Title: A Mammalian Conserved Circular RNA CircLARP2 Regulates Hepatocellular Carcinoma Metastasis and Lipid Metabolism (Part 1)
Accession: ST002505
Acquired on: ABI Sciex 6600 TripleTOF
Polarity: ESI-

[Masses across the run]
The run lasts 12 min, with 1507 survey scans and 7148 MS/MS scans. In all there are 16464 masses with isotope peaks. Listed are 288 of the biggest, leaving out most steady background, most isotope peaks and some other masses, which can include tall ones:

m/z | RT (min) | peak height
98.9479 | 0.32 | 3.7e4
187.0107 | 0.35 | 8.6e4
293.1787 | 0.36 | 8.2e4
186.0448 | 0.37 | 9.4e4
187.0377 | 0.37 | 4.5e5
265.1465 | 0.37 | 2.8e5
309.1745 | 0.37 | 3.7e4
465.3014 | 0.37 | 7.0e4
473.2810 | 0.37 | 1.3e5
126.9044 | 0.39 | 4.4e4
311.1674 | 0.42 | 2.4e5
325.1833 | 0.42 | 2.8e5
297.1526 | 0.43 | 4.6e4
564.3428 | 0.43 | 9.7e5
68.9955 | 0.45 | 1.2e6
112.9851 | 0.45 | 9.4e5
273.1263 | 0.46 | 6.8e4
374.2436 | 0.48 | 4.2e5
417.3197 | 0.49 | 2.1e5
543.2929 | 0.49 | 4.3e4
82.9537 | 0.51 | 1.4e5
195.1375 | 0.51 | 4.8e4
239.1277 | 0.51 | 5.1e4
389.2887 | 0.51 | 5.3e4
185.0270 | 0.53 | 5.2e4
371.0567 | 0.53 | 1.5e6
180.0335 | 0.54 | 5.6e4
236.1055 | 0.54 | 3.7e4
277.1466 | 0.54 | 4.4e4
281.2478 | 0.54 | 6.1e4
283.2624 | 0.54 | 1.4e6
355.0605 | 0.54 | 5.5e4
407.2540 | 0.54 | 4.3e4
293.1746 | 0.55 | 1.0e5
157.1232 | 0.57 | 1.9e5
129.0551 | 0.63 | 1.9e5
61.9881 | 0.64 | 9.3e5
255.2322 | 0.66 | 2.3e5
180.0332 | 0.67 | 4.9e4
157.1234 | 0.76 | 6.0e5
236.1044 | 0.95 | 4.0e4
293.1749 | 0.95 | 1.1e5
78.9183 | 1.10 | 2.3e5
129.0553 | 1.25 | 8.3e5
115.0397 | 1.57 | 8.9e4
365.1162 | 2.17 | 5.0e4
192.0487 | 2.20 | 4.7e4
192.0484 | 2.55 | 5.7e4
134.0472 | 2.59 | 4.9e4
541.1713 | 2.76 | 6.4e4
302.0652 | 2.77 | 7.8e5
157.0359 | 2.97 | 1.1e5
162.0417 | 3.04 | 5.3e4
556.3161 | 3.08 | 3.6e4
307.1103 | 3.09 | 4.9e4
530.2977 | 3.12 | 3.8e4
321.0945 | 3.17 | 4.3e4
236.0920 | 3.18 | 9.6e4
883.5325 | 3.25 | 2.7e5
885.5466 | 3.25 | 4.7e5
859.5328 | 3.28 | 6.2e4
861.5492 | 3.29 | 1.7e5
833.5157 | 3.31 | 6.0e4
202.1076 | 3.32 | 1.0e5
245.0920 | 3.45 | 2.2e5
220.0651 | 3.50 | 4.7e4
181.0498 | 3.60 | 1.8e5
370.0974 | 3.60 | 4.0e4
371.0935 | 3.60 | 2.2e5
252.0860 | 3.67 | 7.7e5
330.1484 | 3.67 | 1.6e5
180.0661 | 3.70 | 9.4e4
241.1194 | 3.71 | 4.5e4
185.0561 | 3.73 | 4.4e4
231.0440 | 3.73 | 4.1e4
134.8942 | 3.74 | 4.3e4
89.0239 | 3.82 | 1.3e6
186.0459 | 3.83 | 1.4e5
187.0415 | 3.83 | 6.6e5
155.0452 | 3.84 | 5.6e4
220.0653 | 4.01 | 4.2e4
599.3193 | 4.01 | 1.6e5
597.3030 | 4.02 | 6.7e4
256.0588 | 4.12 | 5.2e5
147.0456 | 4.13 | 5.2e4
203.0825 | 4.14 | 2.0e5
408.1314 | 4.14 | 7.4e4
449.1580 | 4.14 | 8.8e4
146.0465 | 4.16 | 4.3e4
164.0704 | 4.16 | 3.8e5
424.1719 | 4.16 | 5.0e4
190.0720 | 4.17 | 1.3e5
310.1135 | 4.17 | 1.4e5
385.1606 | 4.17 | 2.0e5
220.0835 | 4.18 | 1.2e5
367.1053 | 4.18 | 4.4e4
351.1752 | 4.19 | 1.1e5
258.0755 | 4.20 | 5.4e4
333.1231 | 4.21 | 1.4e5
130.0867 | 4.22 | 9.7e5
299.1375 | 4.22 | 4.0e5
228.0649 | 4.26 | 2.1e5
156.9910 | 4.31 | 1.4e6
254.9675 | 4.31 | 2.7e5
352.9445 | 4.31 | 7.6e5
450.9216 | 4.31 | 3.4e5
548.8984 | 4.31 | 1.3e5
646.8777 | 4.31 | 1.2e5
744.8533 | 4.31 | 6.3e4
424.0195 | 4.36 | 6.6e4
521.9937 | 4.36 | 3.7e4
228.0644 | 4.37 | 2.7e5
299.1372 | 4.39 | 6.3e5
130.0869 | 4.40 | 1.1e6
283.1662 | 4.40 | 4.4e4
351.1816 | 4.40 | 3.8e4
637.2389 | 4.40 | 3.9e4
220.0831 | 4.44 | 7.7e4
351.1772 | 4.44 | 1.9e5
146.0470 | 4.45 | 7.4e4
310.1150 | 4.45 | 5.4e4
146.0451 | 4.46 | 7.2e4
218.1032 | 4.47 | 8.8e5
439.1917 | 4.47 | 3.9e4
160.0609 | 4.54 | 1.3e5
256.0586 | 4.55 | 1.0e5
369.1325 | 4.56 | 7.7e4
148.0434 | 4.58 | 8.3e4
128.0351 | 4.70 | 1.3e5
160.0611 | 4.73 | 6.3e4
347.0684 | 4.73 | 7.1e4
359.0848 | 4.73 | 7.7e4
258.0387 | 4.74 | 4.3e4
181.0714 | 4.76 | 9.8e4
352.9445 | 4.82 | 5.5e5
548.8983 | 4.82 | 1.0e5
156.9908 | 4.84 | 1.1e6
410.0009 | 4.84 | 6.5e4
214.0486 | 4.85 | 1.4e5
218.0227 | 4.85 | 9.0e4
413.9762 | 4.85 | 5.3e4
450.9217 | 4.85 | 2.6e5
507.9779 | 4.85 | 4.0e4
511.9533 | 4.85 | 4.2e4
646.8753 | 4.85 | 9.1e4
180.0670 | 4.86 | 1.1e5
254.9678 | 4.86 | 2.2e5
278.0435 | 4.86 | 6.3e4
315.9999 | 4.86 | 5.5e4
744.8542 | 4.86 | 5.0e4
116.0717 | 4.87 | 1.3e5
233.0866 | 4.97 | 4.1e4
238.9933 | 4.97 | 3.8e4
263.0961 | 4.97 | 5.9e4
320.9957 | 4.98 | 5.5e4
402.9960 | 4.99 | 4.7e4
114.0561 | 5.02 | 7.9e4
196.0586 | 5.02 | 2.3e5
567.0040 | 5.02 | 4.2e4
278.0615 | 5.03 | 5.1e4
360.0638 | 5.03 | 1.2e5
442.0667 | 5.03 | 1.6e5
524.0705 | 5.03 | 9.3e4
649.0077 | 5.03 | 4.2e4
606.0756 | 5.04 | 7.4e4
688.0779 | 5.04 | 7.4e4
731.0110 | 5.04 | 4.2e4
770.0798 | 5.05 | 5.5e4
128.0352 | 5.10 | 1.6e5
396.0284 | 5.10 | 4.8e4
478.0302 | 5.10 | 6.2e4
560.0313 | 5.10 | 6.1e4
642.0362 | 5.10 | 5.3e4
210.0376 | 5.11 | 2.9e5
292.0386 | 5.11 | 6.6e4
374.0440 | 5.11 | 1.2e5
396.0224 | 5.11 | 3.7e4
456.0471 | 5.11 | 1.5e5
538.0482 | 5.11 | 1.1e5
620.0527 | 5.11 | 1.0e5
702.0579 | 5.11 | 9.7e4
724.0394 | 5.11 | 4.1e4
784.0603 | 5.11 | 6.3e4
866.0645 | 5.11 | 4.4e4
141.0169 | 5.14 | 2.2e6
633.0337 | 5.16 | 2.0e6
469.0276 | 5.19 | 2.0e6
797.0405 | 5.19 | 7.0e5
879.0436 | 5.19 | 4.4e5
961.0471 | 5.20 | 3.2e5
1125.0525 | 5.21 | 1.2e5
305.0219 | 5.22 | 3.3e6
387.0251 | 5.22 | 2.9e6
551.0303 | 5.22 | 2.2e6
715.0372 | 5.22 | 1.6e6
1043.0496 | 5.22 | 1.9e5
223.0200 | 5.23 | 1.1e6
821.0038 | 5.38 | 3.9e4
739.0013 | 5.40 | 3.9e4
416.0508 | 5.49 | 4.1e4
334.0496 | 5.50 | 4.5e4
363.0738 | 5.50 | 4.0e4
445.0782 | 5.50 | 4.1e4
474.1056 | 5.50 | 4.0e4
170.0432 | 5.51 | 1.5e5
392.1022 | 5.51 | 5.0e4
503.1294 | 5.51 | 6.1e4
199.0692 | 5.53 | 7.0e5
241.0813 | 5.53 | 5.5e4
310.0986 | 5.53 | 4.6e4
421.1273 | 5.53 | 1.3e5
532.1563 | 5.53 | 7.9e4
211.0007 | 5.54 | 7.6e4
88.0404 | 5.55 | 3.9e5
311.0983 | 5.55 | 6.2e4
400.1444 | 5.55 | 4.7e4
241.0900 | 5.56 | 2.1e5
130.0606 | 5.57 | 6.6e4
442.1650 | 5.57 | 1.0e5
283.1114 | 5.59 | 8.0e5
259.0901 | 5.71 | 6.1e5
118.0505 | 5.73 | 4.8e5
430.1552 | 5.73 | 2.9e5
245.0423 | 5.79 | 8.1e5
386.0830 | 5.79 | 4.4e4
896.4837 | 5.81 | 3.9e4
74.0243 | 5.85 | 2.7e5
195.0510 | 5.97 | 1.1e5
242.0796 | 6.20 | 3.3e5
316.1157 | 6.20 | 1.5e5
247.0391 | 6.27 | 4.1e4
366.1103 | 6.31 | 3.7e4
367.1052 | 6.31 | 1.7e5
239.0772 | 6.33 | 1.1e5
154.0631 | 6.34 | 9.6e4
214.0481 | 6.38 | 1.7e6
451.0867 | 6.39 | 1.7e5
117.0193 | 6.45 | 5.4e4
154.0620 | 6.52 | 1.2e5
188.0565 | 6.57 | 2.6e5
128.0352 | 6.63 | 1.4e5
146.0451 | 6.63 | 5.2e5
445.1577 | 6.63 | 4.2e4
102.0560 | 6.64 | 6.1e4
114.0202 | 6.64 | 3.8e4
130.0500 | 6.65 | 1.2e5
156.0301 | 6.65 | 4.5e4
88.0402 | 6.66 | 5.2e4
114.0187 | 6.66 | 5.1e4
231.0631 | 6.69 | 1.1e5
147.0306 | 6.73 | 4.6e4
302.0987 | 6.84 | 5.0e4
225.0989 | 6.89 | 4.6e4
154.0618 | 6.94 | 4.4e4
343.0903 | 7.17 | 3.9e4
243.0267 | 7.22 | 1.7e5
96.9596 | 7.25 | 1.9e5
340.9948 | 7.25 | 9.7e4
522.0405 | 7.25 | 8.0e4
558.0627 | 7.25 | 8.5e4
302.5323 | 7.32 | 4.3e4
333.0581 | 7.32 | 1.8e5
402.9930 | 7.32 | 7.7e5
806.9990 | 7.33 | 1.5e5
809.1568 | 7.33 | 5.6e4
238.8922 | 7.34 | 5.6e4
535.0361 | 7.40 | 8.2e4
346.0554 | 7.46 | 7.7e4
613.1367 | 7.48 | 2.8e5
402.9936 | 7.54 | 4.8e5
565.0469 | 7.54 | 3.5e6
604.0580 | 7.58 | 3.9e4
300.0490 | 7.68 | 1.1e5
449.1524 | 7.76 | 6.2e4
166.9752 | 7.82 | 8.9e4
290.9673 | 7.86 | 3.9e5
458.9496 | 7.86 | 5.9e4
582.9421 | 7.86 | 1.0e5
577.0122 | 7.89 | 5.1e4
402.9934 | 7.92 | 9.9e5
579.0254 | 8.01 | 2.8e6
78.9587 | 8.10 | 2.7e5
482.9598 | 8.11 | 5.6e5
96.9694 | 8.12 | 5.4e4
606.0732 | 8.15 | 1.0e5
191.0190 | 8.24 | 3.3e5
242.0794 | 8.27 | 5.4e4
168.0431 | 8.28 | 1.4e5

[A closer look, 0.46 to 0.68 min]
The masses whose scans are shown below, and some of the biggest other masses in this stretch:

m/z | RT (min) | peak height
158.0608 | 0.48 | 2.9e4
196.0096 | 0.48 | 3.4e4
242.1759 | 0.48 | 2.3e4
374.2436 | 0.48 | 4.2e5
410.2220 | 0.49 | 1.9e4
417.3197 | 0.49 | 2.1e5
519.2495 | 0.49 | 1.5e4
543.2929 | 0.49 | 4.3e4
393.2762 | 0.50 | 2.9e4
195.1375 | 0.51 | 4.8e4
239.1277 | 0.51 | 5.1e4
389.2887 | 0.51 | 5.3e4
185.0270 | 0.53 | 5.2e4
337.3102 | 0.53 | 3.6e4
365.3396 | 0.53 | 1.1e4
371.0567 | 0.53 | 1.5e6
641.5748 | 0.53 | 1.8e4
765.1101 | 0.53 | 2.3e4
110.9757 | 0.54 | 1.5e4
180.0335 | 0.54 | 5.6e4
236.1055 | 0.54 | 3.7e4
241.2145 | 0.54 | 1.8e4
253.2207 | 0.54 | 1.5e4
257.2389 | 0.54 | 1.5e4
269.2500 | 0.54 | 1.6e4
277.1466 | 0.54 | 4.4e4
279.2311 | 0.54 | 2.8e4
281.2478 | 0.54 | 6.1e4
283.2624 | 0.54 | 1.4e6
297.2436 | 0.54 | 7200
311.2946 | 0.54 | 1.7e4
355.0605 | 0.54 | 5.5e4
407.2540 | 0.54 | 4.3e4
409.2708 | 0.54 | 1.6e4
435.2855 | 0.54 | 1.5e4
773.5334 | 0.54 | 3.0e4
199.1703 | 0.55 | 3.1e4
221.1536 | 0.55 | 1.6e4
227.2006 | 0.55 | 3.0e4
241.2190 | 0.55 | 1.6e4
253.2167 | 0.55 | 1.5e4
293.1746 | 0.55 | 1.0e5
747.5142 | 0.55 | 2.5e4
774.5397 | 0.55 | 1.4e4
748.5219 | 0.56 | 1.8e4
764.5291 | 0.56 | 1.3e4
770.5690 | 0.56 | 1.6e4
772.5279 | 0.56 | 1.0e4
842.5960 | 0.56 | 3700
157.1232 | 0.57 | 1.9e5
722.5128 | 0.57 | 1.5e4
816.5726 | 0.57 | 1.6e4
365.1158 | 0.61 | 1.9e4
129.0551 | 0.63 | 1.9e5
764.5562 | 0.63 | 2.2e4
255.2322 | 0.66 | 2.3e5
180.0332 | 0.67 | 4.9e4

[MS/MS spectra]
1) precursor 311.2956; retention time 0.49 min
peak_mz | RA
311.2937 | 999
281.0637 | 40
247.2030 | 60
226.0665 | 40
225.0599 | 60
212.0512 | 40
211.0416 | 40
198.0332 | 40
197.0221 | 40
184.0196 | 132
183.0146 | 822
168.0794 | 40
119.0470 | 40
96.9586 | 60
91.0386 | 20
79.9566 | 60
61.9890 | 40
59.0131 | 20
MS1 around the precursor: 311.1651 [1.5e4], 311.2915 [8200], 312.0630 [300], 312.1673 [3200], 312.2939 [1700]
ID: Ion formula probably C20H39O2-.

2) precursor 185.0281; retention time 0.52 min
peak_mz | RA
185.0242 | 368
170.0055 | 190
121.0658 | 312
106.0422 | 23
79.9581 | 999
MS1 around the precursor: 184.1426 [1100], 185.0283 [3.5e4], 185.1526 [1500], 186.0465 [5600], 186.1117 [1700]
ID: Likely formula C8H10O3S ([M-H]-, ion C8H9O3S-). Likely class: Benzene and substituted derivatives.
Peak formulas, by exact mass: m/z 121.0658 C8H9O- loss of O2S
Structure candidates for C8H10O3S [M-H]-, most likely first: 2-ethylbenzenesulfonic acid, CCc1ccccc1S(=O)(=O)O 38% | 4-ethylphenylsulfonic acid, CCc1ccc(S(=O)(=O)O)cc1 13% | none of these 49%

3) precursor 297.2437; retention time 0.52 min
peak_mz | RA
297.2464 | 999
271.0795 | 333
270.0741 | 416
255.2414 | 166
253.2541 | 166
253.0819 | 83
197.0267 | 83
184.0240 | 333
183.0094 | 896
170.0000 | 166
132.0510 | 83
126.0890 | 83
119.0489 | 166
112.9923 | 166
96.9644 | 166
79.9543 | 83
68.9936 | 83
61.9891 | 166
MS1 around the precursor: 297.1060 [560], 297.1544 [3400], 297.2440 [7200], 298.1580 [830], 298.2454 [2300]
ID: Composition C18H33O3-; not identified further. A better scan would help confirm this.

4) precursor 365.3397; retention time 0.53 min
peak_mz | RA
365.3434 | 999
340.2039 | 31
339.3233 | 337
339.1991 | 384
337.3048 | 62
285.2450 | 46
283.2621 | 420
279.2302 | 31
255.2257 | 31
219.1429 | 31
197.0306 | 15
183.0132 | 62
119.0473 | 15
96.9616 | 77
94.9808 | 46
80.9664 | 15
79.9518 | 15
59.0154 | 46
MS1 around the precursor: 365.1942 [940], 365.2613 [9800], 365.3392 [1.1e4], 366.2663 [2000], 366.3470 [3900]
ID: Likely formula C24H46O2 ([M-H]-, ion C24H45O2-). A better scan would help confirm this. The spectrum may be mixed.
Peak formulas, by exact mass: m/z 59.0154 C2H3O2- | m/z 279.2302 C18H31O2- loss of C6H14 | m/z 283.2621 C18H35O2- loss of C6H10 | m/z 339.3233 C22H43O2- loss of C2H2 | m/z 365.3434 precursor

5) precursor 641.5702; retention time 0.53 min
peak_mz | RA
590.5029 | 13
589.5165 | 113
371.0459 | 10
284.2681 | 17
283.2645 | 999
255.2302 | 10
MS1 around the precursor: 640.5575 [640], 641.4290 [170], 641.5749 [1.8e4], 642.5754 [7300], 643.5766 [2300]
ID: Tentative formulas, best first: C39H77O6-, score 0.87. If C39H77O6-: assigned product ions: 589.5165 C38H69O4-, 283.2645 C18H35O2-.

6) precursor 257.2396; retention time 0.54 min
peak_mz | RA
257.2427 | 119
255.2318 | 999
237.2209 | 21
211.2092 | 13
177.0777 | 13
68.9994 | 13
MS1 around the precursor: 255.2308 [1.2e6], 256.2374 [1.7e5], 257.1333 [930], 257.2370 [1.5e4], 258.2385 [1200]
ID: Ion formula probably C16H31O2-. What was isolated is the M+2 isotope of that ion.

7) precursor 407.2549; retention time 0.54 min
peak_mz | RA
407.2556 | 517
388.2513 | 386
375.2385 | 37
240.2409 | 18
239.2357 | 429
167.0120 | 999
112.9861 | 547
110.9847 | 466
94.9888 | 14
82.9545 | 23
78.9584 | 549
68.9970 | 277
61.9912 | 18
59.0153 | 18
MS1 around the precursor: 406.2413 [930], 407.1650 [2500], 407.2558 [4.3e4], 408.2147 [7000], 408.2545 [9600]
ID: Composition C20H40O6P-; not identified further.
Peak formulas, by exact mass: m/z 68.9970 C3HO2- | m/z 78.9584 O3P- | m/z 110.9847 CH4O4P- | m/z 239.2357 C16H31O- | m/z 407.2556 precursor

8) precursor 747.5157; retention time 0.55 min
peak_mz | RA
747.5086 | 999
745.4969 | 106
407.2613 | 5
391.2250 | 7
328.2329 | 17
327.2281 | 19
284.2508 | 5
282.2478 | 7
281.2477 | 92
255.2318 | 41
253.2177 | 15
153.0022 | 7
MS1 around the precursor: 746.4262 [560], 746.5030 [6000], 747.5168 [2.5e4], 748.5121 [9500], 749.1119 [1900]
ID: Composition C40H76O10P-; not identified further. Likely class: Glycerophospholipids.
Peak formulas, by exact mass: m/z 253.2177 C16H29O2- | m/z 255.2318 C16H31O2- | m/z 281.2477 C18H33O2- | m/z 327.2281 C15H36O5P- | m/z 747.5086 precursor

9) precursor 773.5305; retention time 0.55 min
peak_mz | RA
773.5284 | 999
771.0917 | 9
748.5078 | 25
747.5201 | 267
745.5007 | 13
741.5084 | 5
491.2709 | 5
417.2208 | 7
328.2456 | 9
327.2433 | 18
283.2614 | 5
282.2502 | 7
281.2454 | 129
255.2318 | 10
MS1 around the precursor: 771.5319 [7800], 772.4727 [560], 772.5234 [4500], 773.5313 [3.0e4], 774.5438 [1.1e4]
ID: A weak lead: PE O-40:8, C45H76NO7P, [M-H]-. What was isolated is the M+1 isotope of that ion.

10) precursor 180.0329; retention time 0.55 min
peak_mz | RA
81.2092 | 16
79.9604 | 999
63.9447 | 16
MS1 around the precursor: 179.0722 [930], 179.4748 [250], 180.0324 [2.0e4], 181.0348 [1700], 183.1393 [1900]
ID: Composition C5H10NO4S-; not identified further. A better scan would help confirm this. Much of the strong signal is not assigned to this ion.

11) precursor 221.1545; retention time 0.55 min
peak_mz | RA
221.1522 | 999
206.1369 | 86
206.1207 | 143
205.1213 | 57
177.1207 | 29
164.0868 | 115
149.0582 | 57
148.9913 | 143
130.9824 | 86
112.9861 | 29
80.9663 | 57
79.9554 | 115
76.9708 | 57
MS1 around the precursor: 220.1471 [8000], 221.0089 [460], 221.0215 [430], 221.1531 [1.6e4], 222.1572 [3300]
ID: Ion formula probably C12H22NaO2-. Another ion of the same compound would help confirm this.

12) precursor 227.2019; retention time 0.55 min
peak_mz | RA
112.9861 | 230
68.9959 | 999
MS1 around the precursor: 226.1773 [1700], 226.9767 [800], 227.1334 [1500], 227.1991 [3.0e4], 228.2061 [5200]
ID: Likely formula C14H28O2 ([M-H]-, ion C14H27O2-). Much of the strong signal is not assigned to this ion.

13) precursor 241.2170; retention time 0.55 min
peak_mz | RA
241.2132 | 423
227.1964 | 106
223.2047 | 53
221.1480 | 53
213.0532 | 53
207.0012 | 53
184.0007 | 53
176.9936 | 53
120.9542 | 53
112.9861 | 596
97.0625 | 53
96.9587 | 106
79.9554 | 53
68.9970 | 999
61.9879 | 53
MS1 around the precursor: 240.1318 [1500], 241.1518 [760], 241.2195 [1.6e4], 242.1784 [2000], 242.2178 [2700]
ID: Ion formula probably C15H29O2-. A better scan would help confirm this.

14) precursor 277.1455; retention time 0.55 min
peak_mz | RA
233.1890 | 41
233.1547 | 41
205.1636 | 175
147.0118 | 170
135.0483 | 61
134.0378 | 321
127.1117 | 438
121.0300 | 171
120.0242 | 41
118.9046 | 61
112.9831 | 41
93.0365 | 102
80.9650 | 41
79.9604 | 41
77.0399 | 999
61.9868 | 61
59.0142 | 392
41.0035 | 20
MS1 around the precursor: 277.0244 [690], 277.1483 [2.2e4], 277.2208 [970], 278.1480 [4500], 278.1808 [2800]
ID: Likely formula C16H22O4 ([M-H]-, ion C16H21O4-). Likely class: Benzene and substituted derivatives.
Peak formulas, by exact mass: m/z 59.0142 C2H3O2- | m/z 77.0399 C6H5- | m/z 121.0300 C7H5O2- | m/z 127.1117 C8H15O- | m/z 233.1547 C15H21O2- loss of CO2
Structure candidates for C16H22O4 [M-H]-, most likely first: Octyl hydrogen phthalate, CCCCCCCCOC(=O)c1ccccc1C(=O)O 19% | MEHP, CCCCC(CC)COC(=O)c1ccccc1C(=O)O 9% | none of these 72%

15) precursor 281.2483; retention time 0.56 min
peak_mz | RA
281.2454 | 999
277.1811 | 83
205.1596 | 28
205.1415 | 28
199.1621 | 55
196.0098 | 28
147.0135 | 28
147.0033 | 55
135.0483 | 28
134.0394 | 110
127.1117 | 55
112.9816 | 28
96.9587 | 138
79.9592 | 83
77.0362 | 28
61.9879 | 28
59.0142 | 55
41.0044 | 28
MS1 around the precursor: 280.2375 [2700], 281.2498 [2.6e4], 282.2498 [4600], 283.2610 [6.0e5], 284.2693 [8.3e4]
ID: Composition C18H33O2-; not identified further. A better scan would help confirm this.

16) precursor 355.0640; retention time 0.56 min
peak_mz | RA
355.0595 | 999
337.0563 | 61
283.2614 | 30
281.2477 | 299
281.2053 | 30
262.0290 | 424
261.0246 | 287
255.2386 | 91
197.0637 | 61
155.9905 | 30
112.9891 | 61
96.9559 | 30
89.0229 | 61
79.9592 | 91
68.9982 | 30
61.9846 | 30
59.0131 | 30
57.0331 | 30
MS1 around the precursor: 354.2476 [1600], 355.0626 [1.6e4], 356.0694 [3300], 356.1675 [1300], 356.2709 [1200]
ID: Low-mass fragments fit 89.0229 C3H5O3-, 59.0131 C2H3O2-, 57.0331 C3H5O-.

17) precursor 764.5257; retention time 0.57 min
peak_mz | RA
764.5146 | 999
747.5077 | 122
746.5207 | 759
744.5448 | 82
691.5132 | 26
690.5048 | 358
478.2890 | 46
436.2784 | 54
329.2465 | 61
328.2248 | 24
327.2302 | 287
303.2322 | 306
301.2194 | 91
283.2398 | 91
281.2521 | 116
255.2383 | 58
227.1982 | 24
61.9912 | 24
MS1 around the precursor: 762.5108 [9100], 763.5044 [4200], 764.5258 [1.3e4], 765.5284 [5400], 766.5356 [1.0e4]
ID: phosphatidylethanolamine; PE 18:1_20:4; C43H76NO8P; [M-H]-.
Peak formulas, by exact mass: m/z 283.2398 C21H31- | m/z 301.2194 C20H29O2- | m/z 303.2322 C20H31O2- | m/z 329.2465 C22H33O2- | m/z 436.2784 C21H43NO6P- | m/z 478.2890 C23H45NO7P- | m/z 764.5146 precursor

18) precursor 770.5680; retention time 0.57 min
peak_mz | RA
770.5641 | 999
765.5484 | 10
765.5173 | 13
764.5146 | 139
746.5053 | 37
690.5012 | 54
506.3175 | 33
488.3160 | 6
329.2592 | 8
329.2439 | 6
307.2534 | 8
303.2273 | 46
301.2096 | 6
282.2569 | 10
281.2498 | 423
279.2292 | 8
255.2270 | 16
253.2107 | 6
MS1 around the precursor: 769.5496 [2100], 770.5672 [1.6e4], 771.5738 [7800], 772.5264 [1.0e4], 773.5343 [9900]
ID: Likely formula C43H82NO8P ([M-H]-, ion C43H81NO8P-). Likely class: Glycerophospholipids.
Peak formulas, by exact mass: m/z 281.2498 C18H33O2- | m/z 690.5012 C37H73NO8P- loss of C6H8 | m/z 770.5641 precursor

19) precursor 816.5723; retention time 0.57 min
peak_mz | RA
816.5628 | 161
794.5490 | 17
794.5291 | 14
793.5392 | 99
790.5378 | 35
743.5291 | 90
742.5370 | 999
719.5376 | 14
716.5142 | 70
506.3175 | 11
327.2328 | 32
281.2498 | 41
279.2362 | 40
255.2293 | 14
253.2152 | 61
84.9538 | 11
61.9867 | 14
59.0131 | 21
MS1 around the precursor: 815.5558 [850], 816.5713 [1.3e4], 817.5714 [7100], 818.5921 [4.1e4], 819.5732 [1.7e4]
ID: Appears at about the same time as scan 18, and the two masses fit one molecule, C43H82NO8P, as [M-H]- there and [M+HCOO]- here. So this ion is probably C44H83NO10P-.
Peak formulas, by exact mass: m/z 253.2152 C16H29O2- | m/z 281.2498 C18H33O2- | m/z 742.5370 C41H77NO8P- loss of C3H6O2 | m/z 743.5291 C41H76O9P- loss of C3H7NO

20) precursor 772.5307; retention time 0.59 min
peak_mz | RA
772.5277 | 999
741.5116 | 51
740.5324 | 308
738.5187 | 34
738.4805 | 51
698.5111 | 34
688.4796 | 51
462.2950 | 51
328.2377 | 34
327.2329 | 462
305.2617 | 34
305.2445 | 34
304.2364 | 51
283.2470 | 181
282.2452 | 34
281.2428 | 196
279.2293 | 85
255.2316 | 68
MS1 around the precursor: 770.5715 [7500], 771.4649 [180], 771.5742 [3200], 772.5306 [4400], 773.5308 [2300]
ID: Probably PE O-40:8, C45H76NO7P, as [M-H]-.
Peak formulas, by exact mass: m/z 255.2316 C16H31O2- | m/z 462.2950 C23H45NO6P- | m/z 688.4796 C44H67NO3P- | m/z 738.4805 C44H69NO6P- | m/z 772.5277 precursor

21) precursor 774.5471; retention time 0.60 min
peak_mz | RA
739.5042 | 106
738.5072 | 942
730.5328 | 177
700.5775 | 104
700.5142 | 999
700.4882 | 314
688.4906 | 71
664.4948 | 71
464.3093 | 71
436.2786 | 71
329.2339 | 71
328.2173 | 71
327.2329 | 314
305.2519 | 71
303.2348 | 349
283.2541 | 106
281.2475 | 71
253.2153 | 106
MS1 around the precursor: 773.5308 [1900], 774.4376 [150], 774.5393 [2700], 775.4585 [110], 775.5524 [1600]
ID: Composition C45H77NO7P-; not identified further. A better scan would help confirm this.

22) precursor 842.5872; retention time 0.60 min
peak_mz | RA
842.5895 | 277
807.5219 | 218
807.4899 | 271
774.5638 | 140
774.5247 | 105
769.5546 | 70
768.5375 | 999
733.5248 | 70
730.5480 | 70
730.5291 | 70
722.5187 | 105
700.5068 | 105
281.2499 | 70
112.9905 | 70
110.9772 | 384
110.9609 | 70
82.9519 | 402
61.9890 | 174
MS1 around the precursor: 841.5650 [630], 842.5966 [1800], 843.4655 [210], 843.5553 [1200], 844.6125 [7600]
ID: Ion formula probably C46H85NO10P-. A better scan would help confirm this.

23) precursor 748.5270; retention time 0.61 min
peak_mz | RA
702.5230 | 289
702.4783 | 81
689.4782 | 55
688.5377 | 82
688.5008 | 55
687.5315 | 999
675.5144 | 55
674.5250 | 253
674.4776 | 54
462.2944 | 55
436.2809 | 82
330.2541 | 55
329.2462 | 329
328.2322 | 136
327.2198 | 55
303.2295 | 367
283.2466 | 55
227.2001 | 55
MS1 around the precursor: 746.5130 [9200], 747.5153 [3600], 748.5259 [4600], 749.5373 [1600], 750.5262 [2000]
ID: Ion formula probably C40H76O10P-. What was isolated is the M+1 isotope of that ion.

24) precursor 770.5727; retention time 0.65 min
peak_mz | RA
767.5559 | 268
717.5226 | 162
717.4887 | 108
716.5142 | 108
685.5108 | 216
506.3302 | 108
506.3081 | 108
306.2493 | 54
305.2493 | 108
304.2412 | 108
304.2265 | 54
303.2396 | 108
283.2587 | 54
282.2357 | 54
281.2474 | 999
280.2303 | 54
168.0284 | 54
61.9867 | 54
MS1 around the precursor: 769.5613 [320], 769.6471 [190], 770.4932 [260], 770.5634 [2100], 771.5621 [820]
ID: Likely formula C43H82NO8P ([M-H]-, ion C43H81NO8P-). Likely class: Glycerophospholipids.
Peak formulas, by exact mass: m/z 168.0284 C7H6NO4- | m/z 280.2303 C17H30NO2- | m/z 281.2474 C18H33O2- | m/z 304.2265 C19H30NO2- | m/z 305.2493 C20H33O2- | m/z 506.3302 C25H49NO7P- | m/z 685.5108 C39H74O7P- loss of C4H7NO | m/z 717.5226 C43H74O6P- loss of 2 H2O + NH3
Structure candidates for C43H82NO8P [M-H]-, most likely first: CCCCCCCCC=CCCCCCCCC(=O)OCC(COP(=O)(O)OCCNCC)OC(=O)CCCCCCCC=CCCCCCCCC 5% | CCCCCCCCC=CCCCCCCCC(=O)OC(COC=CCCCCCCCCCCCC)COP(=O)(O)OCCNC(=O)CCCCC 4% | CCCCCCCCCCCC=CCCCCC(=O)OC(COC=CCCCCCCCCCCCC)COP(=O)(O)OCCNC(=O)CCCCC 3% | none of these 88%

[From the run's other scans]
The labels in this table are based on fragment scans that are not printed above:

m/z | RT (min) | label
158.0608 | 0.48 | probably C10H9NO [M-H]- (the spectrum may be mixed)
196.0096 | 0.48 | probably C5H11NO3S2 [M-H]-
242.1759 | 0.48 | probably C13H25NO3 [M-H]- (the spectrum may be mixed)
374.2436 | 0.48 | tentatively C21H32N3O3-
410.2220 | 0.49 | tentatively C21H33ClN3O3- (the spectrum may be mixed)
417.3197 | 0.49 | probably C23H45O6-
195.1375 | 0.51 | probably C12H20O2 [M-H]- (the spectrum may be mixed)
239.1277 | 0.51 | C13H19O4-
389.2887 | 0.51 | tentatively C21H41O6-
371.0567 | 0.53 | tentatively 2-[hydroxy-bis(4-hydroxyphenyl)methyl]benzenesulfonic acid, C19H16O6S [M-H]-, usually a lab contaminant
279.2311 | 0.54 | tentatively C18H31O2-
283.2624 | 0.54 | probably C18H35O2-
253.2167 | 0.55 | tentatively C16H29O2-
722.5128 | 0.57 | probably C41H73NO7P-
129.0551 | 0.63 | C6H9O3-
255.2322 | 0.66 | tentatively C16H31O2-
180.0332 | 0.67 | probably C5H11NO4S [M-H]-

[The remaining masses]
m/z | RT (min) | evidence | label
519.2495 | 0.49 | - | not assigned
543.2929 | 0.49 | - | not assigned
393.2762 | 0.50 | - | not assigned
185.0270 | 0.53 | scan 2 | probably C8H10O3S [M-H]-
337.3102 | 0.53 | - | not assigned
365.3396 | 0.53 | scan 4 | probably C24H46O2 [M-H]- (the spectrum may be mixed)
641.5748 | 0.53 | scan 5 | not assigned
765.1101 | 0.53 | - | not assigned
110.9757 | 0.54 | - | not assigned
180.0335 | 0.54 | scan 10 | probably C5H10NO4S- (the spectrum may be mixed)
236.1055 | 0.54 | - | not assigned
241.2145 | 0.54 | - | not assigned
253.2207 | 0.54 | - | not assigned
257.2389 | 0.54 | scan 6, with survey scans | probably an isotope peak of 255.2310
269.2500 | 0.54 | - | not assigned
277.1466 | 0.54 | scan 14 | probably C16H22O4 [M-H]-
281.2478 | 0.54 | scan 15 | probably C18H33O2-
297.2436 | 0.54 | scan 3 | probably C18H33O3-
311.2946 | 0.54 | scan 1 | tentatively C20H39O2-
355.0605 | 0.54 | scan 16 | not assigned
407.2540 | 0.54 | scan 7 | C20H40O6P-
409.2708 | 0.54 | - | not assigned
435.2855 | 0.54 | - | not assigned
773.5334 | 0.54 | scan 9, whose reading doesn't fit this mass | not assigned
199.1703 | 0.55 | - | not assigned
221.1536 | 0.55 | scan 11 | tentatively C12H22NaO2-
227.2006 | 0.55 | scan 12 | probably C14H28O2 [M-H]- (the spectrum may be mixed)
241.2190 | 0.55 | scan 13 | tentatively C15H29O2-
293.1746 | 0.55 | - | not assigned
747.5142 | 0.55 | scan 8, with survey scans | probably an isotope peak of 746.5089, and not the ion that its scan alone suggests
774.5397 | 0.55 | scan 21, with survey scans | probably an isotope peak of 773.5334, and not the ion that its scan alone suggests
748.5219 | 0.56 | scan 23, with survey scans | probably an isotope peak of 746.5135
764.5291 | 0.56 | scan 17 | PE 18:1_20:4, C43H76NO8P [M-H]-
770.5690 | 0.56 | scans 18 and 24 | probably C43H82NO8P [M-H]-
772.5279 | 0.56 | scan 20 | likely PE O-40:8, C45H76NO7P [M-H]-
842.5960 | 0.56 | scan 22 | tentatively C46H85NO10P-
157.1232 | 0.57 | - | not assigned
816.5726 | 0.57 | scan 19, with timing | probably [M+HCOO]- of the molecule that gives 770.5690 (C43H82NO8P)
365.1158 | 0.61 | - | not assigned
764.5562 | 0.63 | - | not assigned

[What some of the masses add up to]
- At 0.56 min, 2 masses probably come from one molecule, C43H82NO8P: 770.5690 [M-H]- and 816.5726 [M+HCOO]-.